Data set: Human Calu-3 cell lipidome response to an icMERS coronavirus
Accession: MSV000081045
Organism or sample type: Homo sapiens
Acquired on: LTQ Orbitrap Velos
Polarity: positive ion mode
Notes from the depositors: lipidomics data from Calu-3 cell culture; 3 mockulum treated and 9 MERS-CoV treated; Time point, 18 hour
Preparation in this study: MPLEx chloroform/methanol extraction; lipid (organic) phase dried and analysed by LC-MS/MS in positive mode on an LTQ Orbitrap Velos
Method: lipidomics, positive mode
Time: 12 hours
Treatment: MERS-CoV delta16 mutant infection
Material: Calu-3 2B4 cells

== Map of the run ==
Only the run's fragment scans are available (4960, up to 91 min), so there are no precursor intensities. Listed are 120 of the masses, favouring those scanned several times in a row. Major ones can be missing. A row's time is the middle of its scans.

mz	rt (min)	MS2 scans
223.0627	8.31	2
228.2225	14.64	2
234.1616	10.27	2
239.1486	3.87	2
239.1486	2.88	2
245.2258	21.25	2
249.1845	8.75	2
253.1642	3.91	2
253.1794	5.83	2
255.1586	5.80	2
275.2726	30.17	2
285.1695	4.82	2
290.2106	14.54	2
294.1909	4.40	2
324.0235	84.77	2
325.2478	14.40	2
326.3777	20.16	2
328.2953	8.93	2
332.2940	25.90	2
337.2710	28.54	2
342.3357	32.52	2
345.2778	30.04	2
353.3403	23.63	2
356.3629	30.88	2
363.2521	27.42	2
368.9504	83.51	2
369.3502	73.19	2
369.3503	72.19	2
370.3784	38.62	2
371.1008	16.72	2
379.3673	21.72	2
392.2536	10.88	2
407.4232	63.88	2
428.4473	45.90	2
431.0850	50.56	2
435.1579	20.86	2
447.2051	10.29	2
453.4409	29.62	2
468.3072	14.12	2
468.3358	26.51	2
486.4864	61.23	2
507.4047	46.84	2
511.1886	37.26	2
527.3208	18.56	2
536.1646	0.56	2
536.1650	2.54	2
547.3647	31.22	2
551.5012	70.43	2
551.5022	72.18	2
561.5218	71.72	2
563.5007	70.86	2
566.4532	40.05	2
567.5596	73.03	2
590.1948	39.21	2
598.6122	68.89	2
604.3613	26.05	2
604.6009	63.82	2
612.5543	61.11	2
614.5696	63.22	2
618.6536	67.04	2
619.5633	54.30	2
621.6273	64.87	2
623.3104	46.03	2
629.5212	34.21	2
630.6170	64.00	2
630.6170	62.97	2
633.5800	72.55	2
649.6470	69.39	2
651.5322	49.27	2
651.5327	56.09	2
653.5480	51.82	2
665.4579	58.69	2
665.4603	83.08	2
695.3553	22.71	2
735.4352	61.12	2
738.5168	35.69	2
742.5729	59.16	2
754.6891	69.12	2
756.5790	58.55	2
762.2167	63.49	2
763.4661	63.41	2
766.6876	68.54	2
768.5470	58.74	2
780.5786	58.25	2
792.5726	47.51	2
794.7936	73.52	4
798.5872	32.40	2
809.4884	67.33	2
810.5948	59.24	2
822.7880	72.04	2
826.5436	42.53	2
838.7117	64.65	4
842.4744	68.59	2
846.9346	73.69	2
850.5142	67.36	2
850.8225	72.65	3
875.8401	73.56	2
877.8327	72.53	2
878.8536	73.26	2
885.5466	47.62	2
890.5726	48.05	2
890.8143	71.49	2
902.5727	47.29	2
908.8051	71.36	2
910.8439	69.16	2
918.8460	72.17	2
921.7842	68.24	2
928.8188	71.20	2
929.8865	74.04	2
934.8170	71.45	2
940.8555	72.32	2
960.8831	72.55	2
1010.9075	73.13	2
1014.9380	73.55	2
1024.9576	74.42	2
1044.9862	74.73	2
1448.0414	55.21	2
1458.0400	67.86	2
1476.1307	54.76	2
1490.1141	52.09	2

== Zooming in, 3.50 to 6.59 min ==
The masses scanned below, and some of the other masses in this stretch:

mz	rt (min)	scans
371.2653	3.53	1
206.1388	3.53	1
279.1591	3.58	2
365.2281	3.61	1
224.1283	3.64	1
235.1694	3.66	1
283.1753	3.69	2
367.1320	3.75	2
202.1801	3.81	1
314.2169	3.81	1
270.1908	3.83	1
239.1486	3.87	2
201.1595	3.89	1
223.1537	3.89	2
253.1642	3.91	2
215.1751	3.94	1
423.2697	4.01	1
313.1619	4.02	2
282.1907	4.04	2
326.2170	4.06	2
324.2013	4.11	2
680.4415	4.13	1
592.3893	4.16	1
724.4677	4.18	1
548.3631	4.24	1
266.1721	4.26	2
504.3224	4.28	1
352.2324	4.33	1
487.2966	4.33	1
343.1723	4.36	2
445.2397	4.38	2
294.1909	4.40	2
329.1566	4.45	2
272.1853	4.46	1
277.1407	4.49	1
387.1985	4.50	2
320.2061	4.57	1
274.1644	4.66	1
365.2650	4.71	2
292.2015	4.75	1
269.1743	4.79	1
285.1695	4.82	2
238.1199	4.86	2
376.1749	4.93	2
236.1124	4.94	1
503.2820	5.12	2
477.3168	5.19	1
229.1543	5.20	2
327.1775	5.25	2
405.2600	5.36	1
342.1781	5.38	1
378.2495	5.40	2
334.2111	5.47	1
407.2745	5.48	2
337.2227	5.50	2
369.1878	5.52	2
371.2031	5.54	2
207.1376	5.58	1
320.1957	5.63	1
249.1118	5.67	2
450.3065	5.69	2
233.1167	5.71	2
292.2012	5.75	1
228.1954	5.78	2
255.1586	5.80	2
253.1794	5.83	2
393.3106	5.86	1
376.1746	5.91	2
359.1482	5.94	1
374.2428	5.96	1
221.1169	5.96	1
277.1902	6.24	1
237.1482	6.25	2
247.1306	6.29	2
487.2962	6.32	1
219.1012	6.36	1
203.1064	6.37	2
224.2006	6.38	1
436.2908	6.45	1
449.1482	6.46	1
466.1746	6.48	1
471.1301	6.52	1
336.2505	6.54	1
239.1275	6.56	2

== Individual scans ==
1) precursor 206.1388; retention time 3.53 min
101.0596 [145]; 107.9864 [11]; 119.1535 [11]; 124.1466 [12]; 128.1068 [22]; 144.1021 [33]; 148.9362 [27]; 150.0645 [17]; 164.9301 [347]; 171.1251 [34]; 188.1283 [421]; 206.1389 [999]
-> C9H20NO4+; most likely C9H19NO4 as [M+H]+. No structure assigned.
Possible structures for C9H19NO4 [M+H]+ (probability):
- 0.16 2-(hydroxymethyl)-6-propylpiperidine-3,4,5-triol, CCCC1NC(CO)C(O)C(O)C1O
- 0.04 Dexpanthenol, CC(C)(CO)C(O)C(=O)NCCCO
- 0.04 2-propylazepane-3,4,5,6-tetrol, CCCC1NCC(O)C(O)C(O)C1O
- 0.76 other
Assigned peaks:
- 206.1389 C9H20NO4+ precursor
- 188.1283 C9H18NO3+ (H2O lost)
- 144.1021 C7H14NO2+ (C2H6O2 lost)
- 128.1068 C7H14NO+ (C2H6O3 lost)
- 101.0596 C5H9O2+

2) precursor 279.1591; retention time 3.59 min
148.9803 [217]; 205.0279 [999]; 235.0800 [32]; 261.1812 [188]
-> Ion formula probably C16H23O4+. A better scan would help confirm this. Much of the strong signal is not assigned to this ion.

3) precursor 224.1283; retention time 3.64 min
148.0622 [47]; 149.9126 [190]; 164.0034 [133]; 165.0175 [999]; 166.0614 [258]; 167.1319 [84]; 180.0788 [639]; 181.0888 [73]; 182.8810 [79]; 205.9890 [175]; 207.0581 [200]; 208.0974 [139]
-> Ion formula probably C12H18NO3+. A better scan would help confirm this. Much of the strong signal is not assigned to this ion.

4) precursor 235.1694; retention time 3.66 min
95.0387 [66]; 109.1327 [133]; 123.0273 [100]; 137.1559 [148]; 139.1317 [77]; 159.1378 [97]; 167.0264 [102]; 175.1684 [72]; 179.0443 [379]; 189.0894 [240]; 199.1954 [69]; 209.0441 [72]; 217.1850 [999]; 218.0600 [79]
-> Ion formula probably C15H23O2+. A better scan would help confirm this. Much of the strong signal is not assigned to this ion.

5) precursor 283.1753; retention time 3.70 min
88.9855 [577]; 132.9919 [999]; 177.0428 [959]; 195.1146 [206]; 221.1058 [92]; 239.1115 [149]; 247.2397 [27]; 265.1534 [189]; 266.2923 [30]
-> The ion is C12H27O7+. A better scan would help confirm this. Much of the strong signal is not assigned to this ion.

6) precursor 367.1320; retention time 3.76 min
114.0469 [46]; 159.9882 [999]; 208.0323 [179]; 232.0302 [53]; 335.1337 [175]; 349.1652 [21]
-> The ion is C17H23N2O5S+. A better scan would help confirm this. Much of the strong signal is not assigned to this ion.

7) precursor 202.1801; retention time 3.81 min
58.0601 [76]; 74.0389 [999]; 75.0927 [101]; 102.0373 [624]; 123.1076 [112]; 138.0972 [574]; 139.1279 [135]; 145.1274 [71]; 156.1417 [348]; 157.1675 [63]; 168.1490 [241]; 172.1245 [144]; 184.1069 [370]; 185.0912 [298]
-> Ion formula probably C11H24NO2+. A better scan would help confirm this. Much of the strong signal is not assigned to this ion.

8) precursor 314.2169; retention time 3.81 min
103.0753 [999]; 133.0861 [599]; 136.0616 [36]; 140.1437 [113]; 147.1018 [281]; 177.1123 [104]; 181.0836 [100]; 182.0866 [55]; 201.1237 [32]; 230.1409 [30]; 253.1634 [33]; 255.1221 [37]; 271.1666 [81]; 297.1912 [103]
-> Tentatively hexaethylene glycol monomethyl ether, COCCOCCOCCOCCOCCOCCO (C13H28O7, [M+NH4]+).
Possible structures for C13H28O7 [M+NH4]+ (probability):
- 0.67 hexaethylene glycol monomethyl ether, COCCOCCOCCOCCOCCOCCO
- 0.33 other
Assigned peaks:
- 297.1912 C13H29O7+ (NH3 lost)
- 147.1018 C7H15O3+
- 133.0861 C6H13O3+
- 103.0753 C5H11O2+

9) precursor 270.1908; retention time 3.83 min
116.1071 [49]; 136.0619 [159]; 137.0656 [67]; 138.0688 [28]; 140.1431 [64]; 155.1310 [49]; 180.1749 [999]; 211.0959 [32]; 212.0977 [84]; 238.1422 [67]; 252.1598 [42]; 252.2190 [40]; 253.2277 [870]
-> Ion formula probably C11H28NO6+. This ion alone may not settle the call.

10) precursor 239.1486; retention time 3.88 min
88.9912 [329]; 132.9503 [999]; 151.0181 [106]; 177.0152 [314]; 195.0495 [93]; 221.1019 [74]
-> The ion is C10H23O6+. A better scan would help confirm this. Much of the strong signal is not assigned to this ion.

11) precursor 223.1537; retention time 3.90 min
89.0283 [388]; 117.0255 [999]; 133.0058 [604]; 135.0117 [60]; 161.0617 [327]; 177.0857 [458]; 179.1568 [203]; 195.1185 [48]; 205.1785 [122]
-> The ion is C10H23O5+. A better scan would help confirm this. Much of the strong signal is not assigned to this ion.

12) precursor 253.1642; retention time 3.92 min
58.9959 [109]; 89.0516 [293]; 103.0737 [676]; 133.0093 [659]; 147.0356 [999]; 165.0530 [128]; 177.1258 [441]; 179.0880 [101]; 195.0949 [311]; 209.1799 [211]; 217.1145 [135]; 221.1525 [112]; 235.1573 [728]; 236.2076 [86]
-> The ion is C11H25O6+. A better scan would help confirm this. Much of the strong signal is not assigned to this ion.

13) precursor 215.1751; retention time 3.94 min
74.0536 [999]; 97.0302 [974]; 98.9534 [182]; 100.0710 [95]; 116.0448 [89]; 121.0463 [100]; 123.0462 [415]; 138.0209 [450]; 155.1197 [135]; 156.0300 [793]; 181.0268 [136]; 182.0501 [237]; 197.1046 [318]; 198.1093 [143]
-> The ion is C11H23N2O2+. A better scan would help confirm this. Much of the strong signal is not assigned to this ion.

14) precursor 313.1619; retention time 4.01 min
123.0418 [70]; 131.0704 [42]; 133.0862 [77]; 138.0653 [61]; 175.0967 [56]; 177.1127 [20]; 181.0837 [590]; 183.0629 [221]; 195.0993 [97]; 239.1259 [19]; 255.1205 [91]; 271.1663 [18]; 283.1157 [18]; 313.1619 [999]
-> C14H26NaO6+; most likely C14H26O6 as [M+Na]+. No structure assigned.
Assigned peaks:
- 313.1619 C14H26NaO6+ precursor
- 255.1205 C11H20NaO5+ (C3H6O lost)
- 195.0993 C9H16NaO3+
- 183.0629 C7H12NaO4+
- 181.0837 C8H14NaO3+
- 175.0967 C8H15O4+
- 133.0862 C6H13O3+
- 131.0704 C6H11O3+
- 123.0418 C5H8NaO2+

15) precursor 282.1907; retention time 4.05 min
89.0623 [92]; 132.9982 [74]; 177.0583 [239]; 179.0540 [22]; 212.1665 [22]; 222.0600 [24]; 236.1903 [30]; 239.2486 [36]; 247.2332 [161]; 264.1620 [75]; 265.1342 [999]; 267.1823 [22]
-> The ion is C12H28NO6+. A better scan would help confirm this. Much of the strong signal is not assigned to this ion.

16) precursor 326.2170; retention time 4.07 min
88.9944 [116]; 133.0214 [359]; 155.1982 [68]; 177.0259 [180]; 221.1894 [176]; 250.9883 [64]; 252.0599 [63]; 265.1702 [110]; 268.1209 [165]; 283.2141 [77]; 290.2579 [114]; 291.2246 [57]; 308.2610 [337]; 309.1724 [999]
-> The ion is C14H32NO7+. A better scan would help confirm this. Much of the strong signal is not assigned to this ion.

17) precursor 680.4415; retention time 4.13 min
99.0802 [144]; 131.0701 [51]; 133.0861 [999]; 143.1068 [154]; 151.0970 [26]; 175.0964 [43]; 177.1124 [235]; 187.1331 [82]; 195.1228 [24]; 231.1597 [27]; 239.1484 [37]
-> Ion formula probably C30H66NO15+.
Assigned peaks:
- 187.1331 C10H19O3+
- 177.1124 C8H17O4+
- 175.0964 C8H15O4+
- 143.1068 C8H15O2+
- 133.0861 C6H13O3+
- 131.0701 C6H11O3+
- 99.0802 C6H11O+

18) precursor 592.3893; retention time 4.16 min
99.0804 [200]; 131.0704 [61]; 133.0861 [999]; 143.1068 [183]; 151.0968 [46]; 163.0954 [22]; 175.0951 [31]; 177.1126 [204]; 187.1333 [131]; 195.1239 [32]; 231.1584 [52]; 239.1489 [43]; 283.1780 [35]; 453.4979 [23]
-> Ion formula probably C26H58NO13+.
Possible structures for C26H54O13 [M+NH4]+ (probability):
- 0.12 OCCOCCOCCOCCOCCOCCCCOCCOCCOCCOCCOCCOCCO
- 0.88 other
Assigned peaks:
- 239.1489 C10H23O6+
- 231.1584 C12H23O4+
- 187.1333 C10H19O3+
- 177.1126 C8H17O4+
- 151.0968 C6H15O4+
- 143.1068 C8H15O2+
- 133.0861 C6H13O3+
- 131.0704 C6H11O3+
- 99.0804 C6H11O+

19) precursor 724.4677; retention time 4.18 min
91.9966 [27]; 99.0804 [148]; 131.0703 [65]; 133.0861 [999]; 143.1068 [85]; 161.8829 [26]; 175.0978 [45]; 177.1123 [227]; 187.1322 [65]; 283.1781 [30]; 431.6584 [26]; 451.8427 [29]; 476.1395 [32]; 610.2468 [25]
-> Ion formula probably C32H70NO16+.
Possible structures for C32H66O16 [M+NH4]+ (probability):
- 0.16 OCCOCCOCCOCCOCCOCCOCCOCCCCOCCOCCOCCOCCOCCOCCOCCO (in silico)
- 0.84 other
Assigned peaks:
- 187.1322 C10H19O3+
- 177.1123 C8H17O4+
- 143.1068 C8H15O2+
- 133.0861 C6H13O3+
- 131.0703 C6H11O3+
- 99.0804 C6H11O+

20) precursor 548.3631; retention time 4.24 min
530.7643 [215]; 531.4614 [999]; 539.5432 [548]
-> Ion formula probably C24H54NO12+. A better scan would help confirm this. Much of the strong signal is not assigned to this ion.

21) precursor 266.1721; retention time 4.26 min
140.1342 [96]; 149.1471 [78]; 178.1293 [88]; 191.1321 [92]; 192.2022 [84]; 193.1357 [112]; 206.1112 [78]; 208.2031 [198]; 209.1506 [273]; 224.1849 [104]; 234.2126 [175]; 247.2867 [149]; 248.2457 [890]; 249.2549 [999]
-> The ion is C13H25NNaO3+. This ion alone may not settle the call. Much of the strong signal is not assigned to this ion.

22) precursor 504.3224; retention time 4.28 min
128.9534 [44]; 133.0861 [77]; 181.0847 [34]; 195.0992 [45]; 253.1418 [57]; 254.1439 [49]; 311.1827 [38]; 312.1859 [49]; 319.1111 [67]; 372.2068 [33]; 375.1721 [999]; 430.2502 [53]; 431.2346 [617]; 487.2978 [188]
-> Ion formula probably C29H47NO4P+.
Possible structures for C29H43O4P [M+NH4]+ (probability):
- 0.47 CC(C)(C)c1cc2c(c(C(C)(C)C)c1)OP(=O)(O)Oc1c(cc(C(C)(C)C)cc1C(C)(C)C)C2
- 0.53 other
Assigned peaks:
- 487.2978 C29H44O4P+ (NH3 lost)
- 431.2346 C25H36O4P+ (C4H11N lost)
- 430.2502 C25H37NO3P+ (C4H10O lost)
- 375.1721 C21H28O4P+
- 319.1111 C17H20O4P+

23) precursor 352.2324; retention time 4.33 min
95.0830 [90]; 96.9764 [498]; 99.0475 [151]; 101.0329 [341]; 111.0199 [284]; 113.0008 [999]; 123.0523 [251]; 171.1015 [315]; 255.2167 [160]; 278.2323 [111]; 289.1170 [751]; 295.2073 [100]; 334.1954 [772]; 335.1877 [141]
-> The ion is C16H34NO7+. A better scan would help confirm this. Much of the strong signal is not assigned to this ion.

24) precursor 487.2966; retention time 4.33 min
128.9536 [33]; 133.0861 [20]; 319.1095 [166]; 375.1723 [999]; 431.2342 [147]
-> Tentatively CC(C)(C)c1cc2c(c(C(C)(C)C)c1)OP(=O)(O)Oc1c(cc(C(C)(C)C)cc1C(C)(C)C)C2 (C29H43O4P, [M+H]+). Class: Organic phosphoric acids and derivatives.
Possible structures for C29H43O4P [M+H]+ (probability):
- 0.52 CC(C)(C)c1cc2c(c(C(C)(C)C)c1)OP(=O)(O)Oc1c(cc(C(C)(C)C)cc1C(C)(C)C)C2
- 0.04 CC(C)(C)c1ccc2c(C(C)(C)C)c1Cc1c(C(C)(C)C)ccc(c1C(C)(C)C)OP(=O)(O)O2
- 0.04 COP1(=O)Oc2c(cc(C(C)(C)C)cc2C(C)(C)C)-c2cc(C(C)(C)C)cc(C(C)(C)C)c2O1
- 0.04 CC(C)(C)c1cc2c(c(C(C)(C)C)c1)Cc1c(cc(C(C)(C)C)cc1C(C)(C)C)OP(=O)(O)O2
- 0.36 other
Assigned peaks:
- 431.2342 C25H36O4P+ (C4H8 lost)
- 375.1723 C21H28O4P+
- 319.1095 C17H20O4P+

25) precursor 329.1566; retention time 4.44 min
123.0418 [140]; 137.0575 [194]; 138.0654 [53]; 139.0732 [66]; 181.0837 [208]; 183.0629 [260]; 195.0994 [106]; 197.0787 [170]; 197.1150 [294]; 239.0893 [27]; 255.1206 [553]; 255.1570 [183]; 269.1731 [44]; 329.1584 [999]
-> Precursor loses C2H2O3 to 255.1570, C5H8O4 to 197.1150. Formula candidates: C14H26NaO7+ 0.13.

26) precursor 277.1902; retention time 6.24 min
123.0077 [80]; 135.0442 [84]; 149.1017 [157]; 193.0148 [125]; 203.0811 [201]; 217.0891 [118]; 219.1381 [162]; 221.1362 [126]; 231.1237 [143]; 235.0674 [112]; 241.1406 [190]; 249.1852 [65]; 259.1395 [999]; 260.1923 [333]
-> Ion formula probably C16H25N2O2+. A better scan would help confirm this. Much of the strong signal is not assigned to this ion.

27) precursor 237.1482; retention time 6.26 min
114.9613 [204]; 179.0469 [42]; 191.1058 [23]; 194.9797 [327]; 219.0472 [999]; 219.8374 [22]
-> The ion is C14H21O3+. A better scan would help confirm this. Much of the strong signal is not assigned to this ion.

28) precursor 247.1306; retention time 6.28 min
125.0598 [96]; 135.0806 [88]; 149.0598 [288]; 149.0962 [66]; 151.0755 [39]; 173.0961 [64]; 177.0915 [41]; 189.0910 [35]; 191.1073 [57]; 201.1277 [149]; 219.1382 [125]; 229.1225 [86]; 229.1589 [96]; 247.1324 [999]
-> Ion formula probably C15H19O3+.
Assigned peaks:
- 247.1324 C15H19O3+ precursor
- 229.1225 C15H17O2+ (H2O lost)
- 219.1382 C14H19O2+ (CO lost)
- 201.1277 C14H17O+ (CH2O2 lost)
- 191.1073 C12H15O2+ (C3H4O lost)
- 189.0910 C12H13O2+ (C3H6O lost)
- 177.0915 C11H13O2+ (C4H6O lost)
- 173.0961 C12H13O+ (C3H6O2 lost)
- 151.0755 C9H11O2+ (C6H8O lost)
- 149.0962 C10H13O+ (C5H6O2 lost)
- 149.0598 C9H9O2+ (C6H10O lost)
- 135.0806 C9H11O+
- 125.0598 C7H9O2+

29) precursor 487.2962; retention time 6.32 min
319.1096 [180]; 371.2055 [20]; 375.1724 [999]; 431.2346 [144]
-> Tentatively CC(C)(C)c1cc2c(c(C(C)(C)C)c1)OP(=O)(O)Oc1c(cc(C(C)(C)C)cc1C(C)(C)C)C2 (C29H43O4P, [M+H]+). Class: Organic phosphoric acids and derivatives.
Possible structures for C29H43O4P [M+H]+ (probability):
- 0.53 CC(C)(C)c1cc2c(c(C(C)(C)C)c1)OP(=O)(O)Oc1c(cc(C(C)(C)C)cc1C(C)(C)C)C2
- 0.04 CC(C)(C)c1ccc2c(C(C)(C)C)c1Cc1c(C(C)(C)C)ccc(c1C(C)(C)C)OP(=O)(O)O2
- 0.04 COP1(=O)Oc2c(cc(C(C)(C)C)cc2C(C)(C)C)-c2cc(C(C)(C)C)cc(C(C)(C)C)c2O1
- 0.04 CC(C)(C)c1cc2c(c(C(C)(C)C)c1)Cc1c(cc(C(C)(C)C)cc1C(C)(C)C)OP(=O)(O)O2
- 0.35 other
Assigned peaks:
- 431.2346 C25H36O4P+ (C4H8 lost)
- 375.1724 C21H28O4P+
- 319.1096 C17H20O4P+

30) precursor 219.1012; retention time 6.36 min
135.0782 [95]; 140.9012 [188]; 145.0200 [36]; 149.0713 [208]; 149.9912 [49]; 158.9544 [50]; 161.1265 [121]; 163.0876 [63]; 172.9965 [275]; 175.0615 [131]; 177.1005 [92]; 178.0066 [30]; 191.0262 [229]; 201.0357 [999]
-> The ion is C13H15O3+. A better scan would help confirm this. Much of the strong signal is not assigned to this ion.

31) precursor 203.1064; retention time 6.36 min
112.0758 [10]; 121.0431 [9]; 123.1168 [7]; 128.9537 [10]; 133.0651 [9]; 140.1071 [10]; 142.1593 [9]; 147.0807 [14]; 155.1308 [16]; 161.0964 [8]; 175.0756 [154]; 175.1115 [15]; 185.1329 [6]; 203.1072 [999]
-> Ion formula probably C13H15O2+. This ion alone may not settle the call.
Assigned peaks:
- 203.1072 C13H15O2+ precursor
- 175.1115 C12H15O+ (CO lost)
- 175.0756 C11H11O2+ (C2H4 lost)
- 161.0964 C11H13O+ (C2H2O lost)
- 147.0807 C10H11O+ (C3H4O lost)
- 133.0651 C9H9O+ (C4H6O lost)

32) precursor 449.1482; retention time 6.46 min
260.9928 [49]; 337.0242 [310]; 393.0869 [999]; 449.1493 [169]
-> Ion formula probably C19H31O8P2+. A better scan would help confirm this.
Possible structures for C19H30O8P2 [M+H]+ (probability):
- 0.32 CC(C)(C)c1ccc(OP2(=O)OCC3(COP(=O)(O)OC3)CO2)c(C(C)(C)C)c1
- 0.68 other
Assigned peaks:
- 449.1493 C19H31O8P2+ precursor
- 393.0869 C15H23O8P2+ (C4H8 lost)
- 337.0242 C11H15O8P2+
- 260.9928 C5H11O8P2+

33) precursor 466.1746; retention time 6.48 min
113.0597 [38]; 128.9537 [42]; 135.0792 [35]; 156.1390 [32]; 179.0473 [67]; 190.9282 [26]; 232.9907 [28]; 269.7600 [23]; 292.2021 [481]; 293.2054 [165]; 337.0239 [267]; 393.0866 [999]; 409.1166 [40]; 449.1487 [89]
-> Not annotated.

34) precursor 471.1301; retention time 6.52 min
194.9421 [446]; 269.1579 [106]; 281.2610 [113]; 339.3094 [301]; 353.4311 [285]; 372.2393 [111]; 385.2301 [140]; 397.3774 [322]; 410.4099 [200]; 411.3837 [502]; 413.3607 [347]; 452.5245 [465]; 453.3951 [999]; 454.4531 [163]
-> Ion formula probably C19H30NaO8P2+. This ion alone may not settle the call. Much of the strong signal is not assigned to this ion.

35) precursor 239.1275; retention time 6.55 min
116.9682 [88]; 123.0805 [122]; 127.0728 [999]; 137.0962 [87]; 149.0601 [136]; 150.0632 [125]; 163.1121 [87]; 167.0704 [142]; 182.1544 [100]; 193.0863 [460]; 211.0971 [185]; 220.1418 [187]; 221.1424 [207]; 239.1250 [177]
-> C13H19O4+; most likely C13H18O4 as [M+H]+. No structure assigned.

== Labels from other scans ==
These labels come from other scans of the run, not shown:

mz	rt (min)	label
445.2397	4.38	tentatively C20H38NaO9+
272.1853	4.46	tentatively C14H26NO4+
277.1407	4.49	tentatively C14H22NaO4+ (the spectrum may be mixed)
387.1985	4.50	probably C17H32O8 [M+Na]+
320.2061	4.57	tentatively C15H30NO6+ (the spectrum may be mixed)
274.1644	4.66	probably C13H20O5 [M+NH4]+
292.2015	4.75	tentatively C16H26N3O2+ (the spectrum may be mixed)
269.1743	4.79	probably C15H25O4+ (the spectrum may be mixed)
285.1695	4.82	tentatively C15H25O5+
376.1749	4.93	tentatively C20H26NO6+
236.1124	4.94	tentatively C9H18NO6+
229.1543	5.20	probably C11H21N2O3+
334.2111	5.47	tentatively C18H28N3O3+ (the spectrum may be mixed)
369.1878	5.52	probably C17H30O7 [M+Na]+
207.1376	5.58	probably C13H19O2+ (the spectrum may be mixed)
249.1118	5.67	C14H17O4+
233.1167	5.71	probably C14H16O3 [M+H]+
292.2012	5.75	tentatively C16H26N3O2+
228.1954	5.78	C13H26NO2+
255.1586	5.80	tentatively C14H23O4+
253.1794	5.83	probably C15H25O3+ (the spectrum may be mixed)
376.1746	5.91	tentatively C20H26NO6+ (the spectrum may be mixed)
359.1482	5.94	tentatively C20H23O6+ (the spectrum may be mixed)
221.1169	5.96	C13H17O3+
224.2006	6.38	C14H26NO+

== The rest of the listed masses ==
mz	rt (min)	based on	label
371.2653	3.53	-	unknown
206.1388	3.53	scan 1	probably C9H19NO4 [M+H]+
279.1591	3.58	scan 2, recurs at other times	tentatively C16H23O4+ (the spectrum may be mixed) (perhaps background, or a peak's tail)
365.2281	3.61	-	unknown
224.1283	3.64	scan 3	tentatively C12H18NO3+ (the spectrum may be mixed)
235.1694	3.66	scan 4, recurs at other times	tentatively C15H23O2+ (the spectrum may be mixed) (perhaps background, or a peak's tail)
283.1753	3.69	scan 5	probably C12H27O7+ (the spectrum may be mixed)
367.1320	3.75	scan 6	probably C17H23N2O5S+ (the spectrum may be mixed)
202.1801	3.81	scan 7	tentatively C11H24NO2+ (the spectrum may be mixed)
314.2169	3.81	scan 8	tentatively hexaethylene glycol monomethyl ether, C13H28O7 [M+NH4]+, usually a lab contaminant
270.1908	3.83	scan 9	tentatively C11H28NO6+
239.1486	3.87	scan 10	probably C10H23O6+ (the spectrum may be mixed)
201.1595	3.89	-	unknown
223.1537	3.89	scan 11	probably C10H23O5+ (the spectrum may be mixed)
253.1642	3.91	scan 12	probably C11H25O6+ (the spectrum may be mixed)
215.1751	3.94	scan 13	probably C11H23N2O2+ (the spectrum may be mixed)
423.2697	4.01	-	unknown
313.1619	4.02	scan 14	probably C14H26O6 [M+Na]+
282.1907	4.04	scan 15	probably C12H28NO6+ (the spectrum may be mixed)
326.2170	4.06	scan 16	probably C14H32NO7+ (the spectrum may be mixed)
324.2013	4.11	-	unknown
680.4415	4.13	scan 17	tentatively C30H66NO15+
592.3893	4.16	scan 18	tentatively C26H58NO13+
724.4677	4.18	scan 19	tentatively C32H70NO16+
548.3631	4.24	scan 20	tentatively C24H54NO12+ (the spectrum may be mixed)
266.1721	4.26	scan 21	probably C13H25NNaO3+ (the spectrum may be mixed)
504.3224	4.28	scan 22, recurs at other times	tentatively C29H47NO4P+ (perhaps background, or a peak's tail)
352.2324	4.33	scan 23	probably C16H34NO7+ (the spectrum may be mixed)
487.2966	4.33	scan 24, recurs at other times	tentatively CC(C)(C)c1cc2c(c(C(C)(C)C)c1)OP(=O)(O)Oc1c(cc(C(C)(C)C)cc1C(C)(C)C)C2, C29H43O4P [M+H]+, usually a lab contaminant (perhaps background, or a peak's tail)
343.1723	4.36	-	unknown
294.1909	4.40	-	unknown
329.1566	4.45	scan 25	unknown
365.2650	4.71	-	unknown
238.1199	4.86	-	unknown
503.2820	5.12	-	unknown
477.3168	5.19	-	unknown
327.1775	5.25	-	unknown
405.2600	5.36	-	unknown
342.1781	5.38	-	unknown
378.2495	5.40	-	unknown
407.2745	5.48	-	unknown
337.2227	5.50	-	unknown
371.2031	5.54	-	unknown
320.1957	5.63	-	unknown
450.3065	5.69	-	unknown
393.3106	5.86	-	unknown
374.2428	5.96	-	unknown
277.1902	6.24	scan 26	tentatively C16H25N2O2+ (the spectrum may be mixed)
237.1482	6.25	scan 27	probably C14H21O3+ (the spectrum may be mixed)
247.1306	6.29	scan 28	tentatively C15H19O3+
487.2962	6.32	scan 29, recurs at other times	tentatively CC(C)(C)c1cc2c(c(C(C)(C)C)c1)OP(=O)(O)Oc1c(cc(C(C)(C)C)cc1C(C)(C)C)C2, C29H43O4P [M+H]+, usually a lab contaminant (perhaps background, or a peak's tail)
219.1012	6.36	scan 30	probably C13H15O3+ (the spectrum may be mixed)
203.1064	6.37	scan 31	tentatively C13H15O2+
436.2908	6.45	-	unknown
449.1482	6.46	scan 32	tentatively C19H31O8P2+
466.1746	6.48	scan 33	unknown
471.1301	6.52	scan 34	tentatively C19H30NaO8P2+ (the spectrum may be mixed)
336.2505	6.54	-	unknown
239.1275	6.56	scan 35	probably C13H18O4 [M+H]+